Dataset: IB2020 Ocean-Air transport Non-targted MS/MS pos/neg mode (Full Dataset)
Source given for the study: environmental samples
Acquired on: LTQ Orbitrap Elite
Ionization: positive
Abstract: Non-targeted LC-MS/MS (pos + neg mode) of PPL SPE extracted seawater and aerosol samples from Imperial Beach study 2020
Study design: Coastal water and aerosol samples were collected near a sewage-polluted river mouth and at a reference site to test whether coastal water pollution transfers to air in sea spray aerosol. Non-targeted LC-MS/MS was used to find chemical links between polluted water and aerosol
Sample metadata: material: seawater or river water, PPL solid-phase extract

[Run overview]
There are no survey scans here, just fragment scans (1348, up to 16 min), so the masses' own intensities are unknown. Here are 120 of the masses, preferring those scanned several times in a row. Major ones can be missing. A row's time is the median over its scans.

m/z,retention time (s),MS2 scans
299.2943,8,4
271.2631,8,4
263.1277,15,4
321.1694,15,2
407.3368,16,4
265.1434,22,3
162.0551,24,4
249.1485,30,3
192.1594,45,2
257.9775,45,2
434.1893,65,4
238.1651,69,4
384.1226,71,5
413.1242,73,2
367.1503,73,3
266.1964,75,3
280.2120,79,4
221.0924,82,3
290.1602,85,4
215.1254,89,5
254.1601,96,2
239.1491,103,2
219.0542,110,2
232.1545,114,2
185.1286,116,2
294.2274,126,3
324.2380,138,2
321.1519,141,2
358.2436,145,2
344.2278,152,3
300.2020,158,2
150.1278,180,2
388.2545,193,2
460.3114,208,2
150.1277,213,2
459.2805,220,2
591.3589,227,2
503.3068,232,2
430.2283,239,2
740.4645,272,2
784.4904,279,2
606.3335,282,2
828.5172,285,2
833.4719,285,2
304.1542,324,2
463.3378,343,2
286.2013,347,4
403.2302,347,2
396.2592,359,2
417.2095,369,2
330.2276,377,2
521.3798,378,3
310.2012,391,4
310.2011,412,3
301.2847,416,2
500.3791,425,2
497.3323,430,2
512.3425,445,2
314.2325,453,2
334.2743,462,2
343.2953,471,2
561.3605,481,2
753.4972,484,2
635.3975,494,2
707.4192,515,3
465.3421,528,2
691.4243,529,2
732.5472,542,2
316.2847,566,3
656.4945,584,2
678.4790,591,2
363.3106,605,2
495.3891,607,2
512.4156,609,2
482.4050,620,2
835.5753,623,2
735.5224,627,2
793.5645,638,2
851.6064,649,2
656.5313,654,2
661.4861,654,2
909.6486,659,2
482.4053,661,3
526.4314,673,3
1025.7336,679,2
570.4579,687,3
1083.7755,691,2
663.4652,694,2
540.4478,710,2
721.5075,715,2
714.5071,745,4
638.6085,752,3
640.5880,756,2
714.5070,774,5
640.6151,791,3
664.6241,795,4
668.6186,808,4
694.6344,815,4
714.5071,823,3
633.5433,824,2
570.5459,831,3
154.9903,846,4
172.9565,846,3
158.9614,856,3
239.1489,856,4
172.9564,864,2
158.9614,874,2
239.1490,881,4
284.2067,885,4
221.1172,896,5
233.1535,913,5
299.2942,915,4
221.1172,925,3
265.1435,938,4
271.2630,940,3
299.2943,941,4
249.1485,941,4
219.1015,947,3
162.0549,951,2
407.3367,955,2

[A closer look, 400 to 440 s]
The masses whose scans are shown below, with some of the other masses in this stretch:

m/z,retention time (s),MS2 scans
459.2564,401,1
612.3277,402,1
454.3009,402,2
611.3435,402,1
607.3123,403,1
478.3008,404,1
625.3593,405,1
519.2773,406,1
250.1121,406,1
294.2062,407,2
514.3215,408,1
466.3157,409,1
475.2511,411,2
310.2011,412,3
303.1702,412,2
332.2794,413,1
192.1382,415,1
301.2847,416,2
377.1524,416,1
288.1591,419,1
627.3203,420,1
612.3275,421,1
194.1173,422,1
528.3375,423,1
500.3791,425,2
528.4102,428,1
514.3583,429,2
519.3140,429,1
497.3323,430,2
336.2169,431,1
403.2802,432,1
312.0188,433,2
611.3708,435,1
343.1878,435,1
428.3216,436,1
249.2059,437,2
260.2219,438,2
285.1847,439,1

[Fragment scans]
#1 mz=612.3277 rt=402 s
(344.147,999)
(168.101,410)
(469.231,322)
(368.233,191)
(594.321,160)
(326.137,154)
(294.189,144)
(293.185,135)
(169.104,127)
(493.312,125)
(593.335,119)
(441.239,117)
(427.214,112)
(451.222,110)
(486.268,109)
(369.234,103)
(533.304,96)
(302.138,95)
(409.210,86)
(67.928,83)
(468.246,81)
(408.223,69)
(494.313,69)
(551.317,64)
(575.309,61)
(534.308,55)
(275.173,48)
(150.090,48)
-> C33H46N3O8+; most likely C33H45N3O8 as [M+H]+. No structure assigned.
Fragment ions: m/z 150.090 C9H12NO+ | m/z 168.101 C9H14NO2+ | m/z 293.185 C16H25N2O3+ | m/z 302.138 C17H20NO4+ | m/z 326.137 C19H20NO4+ | m/z 344.147 C19H22NO5+ | m/z 409.210 C24H29N2O4+ | m/z 451.222 C26H31N2O5+ | m/z 468.246 C26H34N3O5+ | m/z 469.231 C26H33N2O6+

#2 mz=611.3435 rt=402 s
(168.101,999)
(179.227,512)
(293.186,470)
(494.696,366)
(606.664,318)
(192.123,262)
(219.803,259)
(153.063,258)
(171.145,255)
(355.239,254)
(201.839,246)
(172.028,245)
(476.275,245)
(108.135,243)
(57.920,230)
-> The ion is C33H47N4O7+. A better scan would help confirm this.

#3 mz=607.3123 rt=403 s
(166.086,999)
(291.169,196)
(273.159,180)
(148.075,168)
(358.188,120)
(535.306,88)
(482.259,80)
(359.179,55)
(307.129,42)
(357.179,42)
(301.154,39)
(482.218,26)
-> Ion formula probably C33H43N4O7+.
Fragment ions: m/z 148.075 C9H10NO+ | m/z 166.086 C9H12NO2+ | m/z 273.159 C16H21N2O2+ | m/z 291.169 C16H23N2O3+ | m/z 357.179 C20H25N2O4+ | m/z 358.188 C20H26N2O4+• | m/z 359.179 C16H27N2O7+

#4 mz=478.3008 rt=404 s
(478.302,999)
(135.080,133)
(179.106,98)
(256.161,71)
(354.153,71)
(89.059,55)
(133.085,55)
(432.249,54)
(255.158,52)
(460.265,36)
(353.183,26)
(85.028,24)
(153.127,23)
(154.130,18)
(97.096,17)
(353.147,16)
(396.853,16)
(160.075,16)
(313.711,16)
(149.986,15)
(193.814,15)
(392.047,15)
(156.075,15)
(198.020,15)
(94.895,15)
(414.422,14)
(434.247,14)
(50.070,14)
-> Small ions: 153.127 C10H17O+, 135.080 C9H11O+, 89.059 C4H9O2+. Commonly read as 89.059 (polyethylene glycol unit), though other structures fit.

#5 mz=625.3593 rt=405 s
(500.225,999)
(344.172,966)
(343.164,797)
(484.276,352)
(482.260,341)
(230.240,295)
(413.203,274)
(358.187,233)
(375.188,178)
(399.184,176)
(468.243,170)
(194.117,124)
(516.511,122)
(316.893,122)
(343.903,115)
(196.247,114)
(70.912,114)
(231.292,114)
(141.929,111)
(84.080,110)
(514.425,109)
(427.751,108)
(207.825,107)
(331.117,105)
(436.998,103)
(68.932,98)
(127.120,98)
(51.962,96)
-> C34H49N4O7+; most likely C34H48N4O7 as [M+H]+. No structure assigned. A better scan would help confirm this.
Fragment ions: m/z 84.080 C5H10N+ | m/z 194.117 C11H16NO2+ | m/z 343.164 C19H23N2O4+ | m/z 344.172 C19H24N2O4+• | m/z 358.187 C20H26N2O4+• | m/z 500.225 C25H32N4O7+•

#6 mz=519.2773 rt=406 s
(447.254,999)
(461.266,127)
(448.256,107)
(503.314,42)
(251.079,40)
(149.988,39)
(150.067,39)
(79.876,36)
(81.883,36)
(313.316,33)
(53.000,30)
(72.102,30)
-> C23H44NaO11+; most likely C23H44O11 as [M+Na]+. No structure assigned. This ion alone may not settle the call.
Fragment ions: m/z 447.254 C20H40NaO9+ (C3H4O2 lost)

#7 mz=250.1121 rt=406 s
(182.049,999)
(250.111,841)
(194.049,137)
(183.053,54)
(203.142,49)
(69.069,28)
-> [M+H]+ of C11H15N5S; best candidate, uncertain: N-(3-methylbut-2-enyl)-2-methylsulfanyl-7H-purin-6-amine, CSc1nc(NCC=C(C)C)c2[nH]cnc2n1.
Ranked candidates for C11H15N5S [M+H]+: 61% N-(3-methylbut-2-enyl)-2-methylsulfanyl-7H-purin-6-amine, CSc1nc(NCC=C(C)C)c2[nH]cnc2n1 | 39% not listed
Fragment ions: m/z 182.049 C6H8N5S+ (C5H8 lost) | m/z 194.049 C7H8N5S+ (C4H8 lost) | m/z 250.111 C11H16N5S+ (precursor)

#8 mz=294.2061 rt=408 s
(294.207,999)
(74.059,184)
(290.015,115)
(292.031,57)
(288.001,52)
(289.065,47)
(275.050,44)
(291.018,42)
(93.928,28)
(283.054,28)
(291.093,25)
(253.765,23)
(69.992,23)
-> Ion formula probably C17H28NO3+.

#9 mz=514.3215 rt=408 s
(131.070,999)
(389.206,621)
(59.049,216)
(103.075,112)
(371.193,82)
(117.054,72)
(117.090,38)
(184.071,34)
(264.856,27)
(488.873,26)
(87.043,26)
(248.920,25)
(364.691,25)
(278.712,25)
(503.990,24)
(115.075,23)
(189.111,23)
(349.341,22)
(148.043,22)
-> Appears at about the same time as scan 6, and the two masses fit one molecule, C23H44O11, as [M+Na]+ there and [M+NH4]+ here. That would make the ion C23H48NO11+.
Fragment ions: m/z 59.049 C3H7O+ | m/z 103.075 C5H11O2+ | m/z 117.054 C5H9O3+ | m/z 131.070 C6H11O3+

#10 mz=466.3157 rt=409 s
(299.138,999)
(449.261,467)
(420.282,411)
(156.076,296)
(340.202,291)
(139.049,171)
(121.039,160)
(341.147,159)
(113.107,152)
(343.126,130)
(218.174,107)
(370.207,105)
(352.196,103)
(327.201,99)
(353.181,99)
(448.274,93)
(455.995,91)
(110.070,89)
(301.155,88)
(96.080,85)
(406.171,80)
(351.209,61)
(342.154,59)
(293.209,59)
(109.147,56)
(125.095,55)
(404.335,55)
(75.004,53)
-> Ion formula probably C26H44NO6+. A better scan would help confirm this.

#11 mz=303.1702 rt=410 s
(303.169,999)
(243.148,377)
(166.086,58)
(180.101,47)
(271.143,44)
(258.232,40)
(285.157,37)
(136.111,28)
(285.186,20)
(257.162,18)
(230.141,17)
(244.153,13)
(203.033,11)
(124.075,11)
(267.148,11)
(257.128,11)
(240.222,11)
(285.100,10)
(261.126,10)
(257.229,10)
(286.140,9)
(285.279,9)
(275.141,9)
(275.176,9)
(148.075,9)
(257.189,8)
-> Tentatively CCC1=C(C)C(=O)NC1=Cc1[nH]c(C)c(CCC(=O)O)c1C or a related isomer (C17H22N2O3, [M+H]+). Likely class: Tetrapyrroles and derivatives.
Ranked candidates for C17H22N2O3 [M+H]+: 29% CCC1=C(C)C(=O)NC1=Cc1[nH]c(C)c(CCC(=O)O)c1C | 5% CCC1=C(CC)C(=Cc2[nH]cc(CCC(=O)O)c2C)NC1=O | 4% CCC1=C(C)C(=O)NC1=Cc1cc(C)c(CCCC(=O)O)[nH]1 | 62% not listed
Fragment ions: m/z 136.111 C9H14N+ | m/z 166.086 C9H12NO2+ | m/z 180.101 C10H14NO2+ | m/z 243.148 C15H19N2O+ (C2H4O2 lost) | m/z 271.143 C16H19N2O2+ (CH4O lost) | m/z 303.169 C17H23N2O3+ (precursor)

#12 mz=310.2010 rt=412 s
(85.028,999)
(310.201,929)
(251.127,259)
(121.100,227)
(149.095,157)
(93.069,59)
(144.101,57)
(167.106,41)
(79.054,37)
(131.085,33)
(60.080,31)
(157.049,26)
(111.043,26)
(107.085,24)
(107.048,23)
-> Lipid: CAR 10:3 (C17H27NO4, [M+H]+).
Fragment ions: m/z 85.028 C4H5O2+ | m/z 93.069 C7H9+ | m/z 121.100 C9H13+ | m/z 144.101 C7H14NO2+ | m/z 149.095 C10H13O+ | m/z 167.106 C10H15O2+ | m/z 251.127 C14H19O4+ (C3H9N lost) | m/z 310.201 C17H28NO4+ (precursor)

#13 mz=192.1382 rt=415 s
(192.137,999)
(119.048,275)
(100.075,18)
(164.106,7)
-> The ion is C12H18NO+.
Fragment ions: m/z 100.075 C5H10NO+ (C7H8 lost) | m/z 119.048 C8H7O+ (C4H11N lost) | m/z 192.137 C12H18NO+ (precursor)

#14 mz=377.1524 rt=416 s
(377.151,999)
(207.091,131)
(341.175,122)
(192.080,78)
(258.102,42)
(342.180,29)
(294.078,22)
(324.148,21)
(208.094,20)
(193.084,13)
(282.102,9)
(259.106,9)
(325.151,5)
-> Ion formula probably C22H22ClN4+.
Fragment ions: m/z 192.080 C14H10N+ | m/z 207.091 C14H11N2+ | m/z 258.102 C17H12N3+ | m/z 294.078 C17H13ClN3+ (C5H9N lost) | m/z 341.175 C22H21N4+ (HCl lost) | m/z 377.151 C22H22ClN4+ (precursor)

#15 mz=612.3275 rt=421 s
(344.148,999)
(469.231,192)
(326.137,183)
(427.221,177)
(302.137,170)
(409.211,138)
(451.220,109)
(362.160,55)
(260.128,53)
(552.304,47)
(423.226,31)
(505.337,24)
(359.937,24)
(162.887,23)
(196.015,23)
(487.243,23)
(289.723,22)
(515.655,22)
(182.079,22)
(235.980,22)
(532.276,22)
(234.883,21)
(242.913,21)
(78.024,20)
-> Tentative formulas, best first: C33H46N3O8+, score 0.26.

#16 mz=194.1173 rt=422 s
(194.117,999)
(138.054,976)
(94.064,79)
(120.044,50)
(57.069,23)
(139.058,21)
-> C11H16NO2+; most likely C11H15NO2 as [M+H]+. No structure assigned. Likely class: Benzene and substituted derivatives.
Ranked candidates for C11H15NO2 [M+H]+: 43% Butyl 4-aminobenzoate, CCCCOC(=O)c1ccc(N)cc1 | 11% 4-(Butylamino)benzoic acid, CCCCNc1ccc(C(=O)O)cc1 | 46% not listed
Fragment ions: m/z 94.064 C6H8N+ | m/z 120.044 C7H6NO+ (C4H10O lost) | m/z 138.054 C7H8NO2+ (C4H8 lost) | m/z 194.117 C11H16NO2+ (precursor)

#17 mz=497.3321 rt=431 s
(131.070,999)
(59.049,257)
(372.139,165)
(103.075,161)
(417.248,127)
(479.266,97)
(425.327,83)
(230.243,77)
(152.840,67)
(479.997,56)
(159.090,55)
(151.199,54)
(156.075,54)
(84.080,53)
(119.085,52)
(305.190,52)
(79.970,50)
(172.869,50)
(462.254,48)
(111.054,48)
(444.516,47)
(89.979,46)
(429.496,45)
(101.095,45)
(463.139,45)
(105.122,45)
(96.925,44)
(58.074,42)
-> [M+H]+ of C24H48O10; best candidate, uncertain: CCCCCCCOCCOCCOCCOCCOCCOCCOCCOCCC(=O)O. This ion alone may not settle the call.
Fragment ions: m/z 59.049 C3H7O+ | m/z 101.095 C6H13O+ | m/z 103.075 C5H11O2+ | m/z 119.085 C9H11+ | m/z 131.070 C6H11O3+

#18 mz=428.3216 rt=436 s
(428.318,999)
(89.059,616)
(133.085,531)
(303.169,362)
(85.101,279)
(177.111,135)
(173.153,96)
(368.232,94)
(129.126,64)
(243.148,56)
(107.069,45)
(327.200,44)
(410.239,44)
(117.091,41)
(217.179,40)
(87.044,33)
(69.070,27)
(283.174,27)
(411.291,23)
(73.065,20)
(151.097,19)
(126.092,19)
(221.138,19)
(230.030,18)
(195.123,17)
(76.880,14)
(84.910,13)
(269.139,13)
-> C20H46NO8+; most likely C20H42O8 as [M+NH4]+. No structure assigned.
Ranked candidates for C20H42O8 [M+NH4]+: 47% CCCCCCOCCOCCOCCOCCOCCOCCOCCO | 12% CCC(C)CCOCCOCCOCCOCCOCCOCCOCCO | 41% not listed
Fragment ions: m/z 69.070 C5H9+ | m/z 85.101 C6H13+ | m/z 87.044 C4H7O2+ | m/z 89.059 C4H9O2+ | m/z 107.069 C4H11O3+ | m/z 117.091 C6H13O2+ | m/z 129.126 C8H17O+ | m/z 133.085 C6H13O3+ | m/z 173.153 C10H21O2+ | m/z 177.111 C8H17O4+ | m/z 217.179 C12H25O3+ | m/z 283.174 C12H27O7+ | m/z 327.200 C14H31O8+ | m/z 428.318 C20H46NO8+ (precursor)

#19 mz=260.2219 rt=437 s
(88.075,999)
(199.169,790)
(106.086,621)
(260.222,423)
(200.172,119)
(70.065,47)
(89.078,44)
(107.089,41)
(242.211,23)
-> [M+H]+ of C14H29NO3, probably N,N-bis(2-hydroxyethyl)decanamide, CCCCCCCCCC(=O)N(CCO)CCO. Likely class: Fatty Acyls.
Ranked candidates for C14H29NO3 [M+H]+: 77% N,N-bis(2-hydroxyethyl)decanamide, CCCCCCCCCC(=O)N(CCO)CCO | 23% not listed
Fragment ions: m/z 70.065 C4H8N+ | m/z 88.075 C4H10NO+ | m/z 106.086 C4H12NO2+ | m/z 199.169 C12H23O2+ (C2H7NO lost) | m/z 260.222 C14H30NO3+ (precursor)

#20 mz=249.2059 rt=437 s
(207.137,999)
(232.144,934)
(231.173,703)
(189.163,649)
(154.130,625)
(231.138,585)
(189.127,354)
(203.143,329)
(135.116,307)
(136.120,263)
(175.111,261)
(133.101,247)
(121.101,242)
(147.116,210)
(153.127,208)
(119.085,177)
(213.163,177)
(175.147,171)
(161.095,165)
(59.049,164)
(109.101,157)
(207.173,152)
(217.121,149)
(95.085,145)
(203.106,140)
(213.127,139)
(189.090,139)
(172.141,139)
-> Ion formula probably C13H29O4+. The call may need more than this one scan.

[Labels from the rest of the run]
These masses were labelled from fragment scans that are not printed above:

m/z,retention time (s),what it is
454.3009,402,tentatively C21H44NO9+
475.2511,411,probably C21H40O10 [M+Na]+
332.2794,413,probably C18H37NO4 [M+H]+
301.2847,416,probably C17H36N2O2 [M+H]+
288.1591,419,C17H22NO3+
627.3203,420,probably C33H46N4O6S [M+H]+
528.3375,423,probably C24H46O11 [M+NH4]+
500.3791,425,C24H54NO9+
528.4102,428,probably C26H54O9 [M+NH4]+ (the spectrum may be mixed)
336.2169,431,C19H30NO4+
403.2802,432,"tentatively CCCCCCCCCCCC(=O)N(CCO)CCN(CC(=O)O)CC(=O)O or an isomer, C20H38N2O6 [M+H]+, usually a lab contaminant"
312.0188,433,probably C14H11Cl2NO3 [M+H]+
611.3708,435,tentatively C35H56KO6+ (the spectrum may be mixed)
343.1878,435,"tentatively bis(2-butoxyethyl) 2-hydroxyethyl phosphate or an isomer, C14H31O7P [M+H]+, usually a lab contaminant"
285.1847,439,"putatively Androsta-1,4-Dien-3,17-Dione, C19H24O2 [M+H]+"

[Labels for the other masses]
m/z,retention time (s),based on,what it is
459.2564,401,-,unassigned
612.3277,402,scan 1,probably C33H45N3O8 [M+H]+
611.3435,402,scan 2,probably C33H47N4O7+
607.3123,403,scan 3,tentatively C33H43N4O7+
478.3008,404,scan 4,unassigned
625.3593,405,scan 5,probably C34H48N4O7 [M+H]+
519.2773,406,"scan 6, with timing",probably [M+Na]+ of the molecule that gives 514.3215 (C23H44O11)
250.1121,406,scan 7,"tentatively N-(3-methylbut-2-enyl)-2-methylsulfanyl-7H-purin-6-amine, C11H15N5S [M+H]+"
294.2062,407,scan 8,tentatively C17H28NO3+
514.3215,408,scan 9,probably C23H44O11 [M+NH4]+
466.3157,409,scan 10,tentatively C26H44NO6+
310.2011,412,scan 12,"CAR 10:3, C17H27NO4 [M+H]+"
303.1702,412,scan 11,"tentatively CCC1=C(C)C(=O)NC1=Cc1[nH]c(C)c(CCC(=O)O)c1C or an isomer, C17H22N2O3 [M+H]+"
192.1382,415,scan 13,C12H18NO+
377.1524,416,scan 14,tentatively C22H22ClN4+
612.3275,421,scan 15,unassigned
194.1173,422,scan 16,probably C11H15NO2 [M+H]+
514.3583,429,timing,"probably [M+NH4]+ of the molecule that gives 497.3323 (tentatively CCCCCCCOCCOCCOCCOCCOCCOCCOCCOCCC(=O)O), usually a lab contaminant"
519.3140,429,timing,"probably [M+Na]+ of the molecule that gives 497.3323 (tentatively CCCCCCCOCCOCCOCCOCCOCCOCCOCCOCCC(=O)O), usually a lab contaminant"
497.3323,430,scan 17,"tentatively CCCCCCCOCCOCCOCCOCCOCCOCCOCCOCCC(=O)O, C24H48O10 [M+H]+, usually a lab contaminant"
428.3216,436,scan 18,probably C20H42O8 [M+NH4]+
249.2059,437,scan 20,tentatively C13H29O4+
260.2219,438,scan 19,"likely N,N-bis(2-hydroxyethyl)decanamide, C14H29NO3 [M+H]+, usually a lab contaminant"

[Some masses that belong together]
- At 408 s, 2 masses probably come from one molecule, C23H44O11: 514.3215 [M+NH4]+ and 519.2773 [M+Na]+.
- At 430 s, 3 masses probably come from one molecule, tentatively CCCCCCCOCCOCCOCCOCCOCCOCCOCCOCCC(=O)O (C24H48O10), usually a lab contaminant: 497.3323 [M+H]+, 519.3140 [M+Na]+ and 514.3583 [M+NH4]+.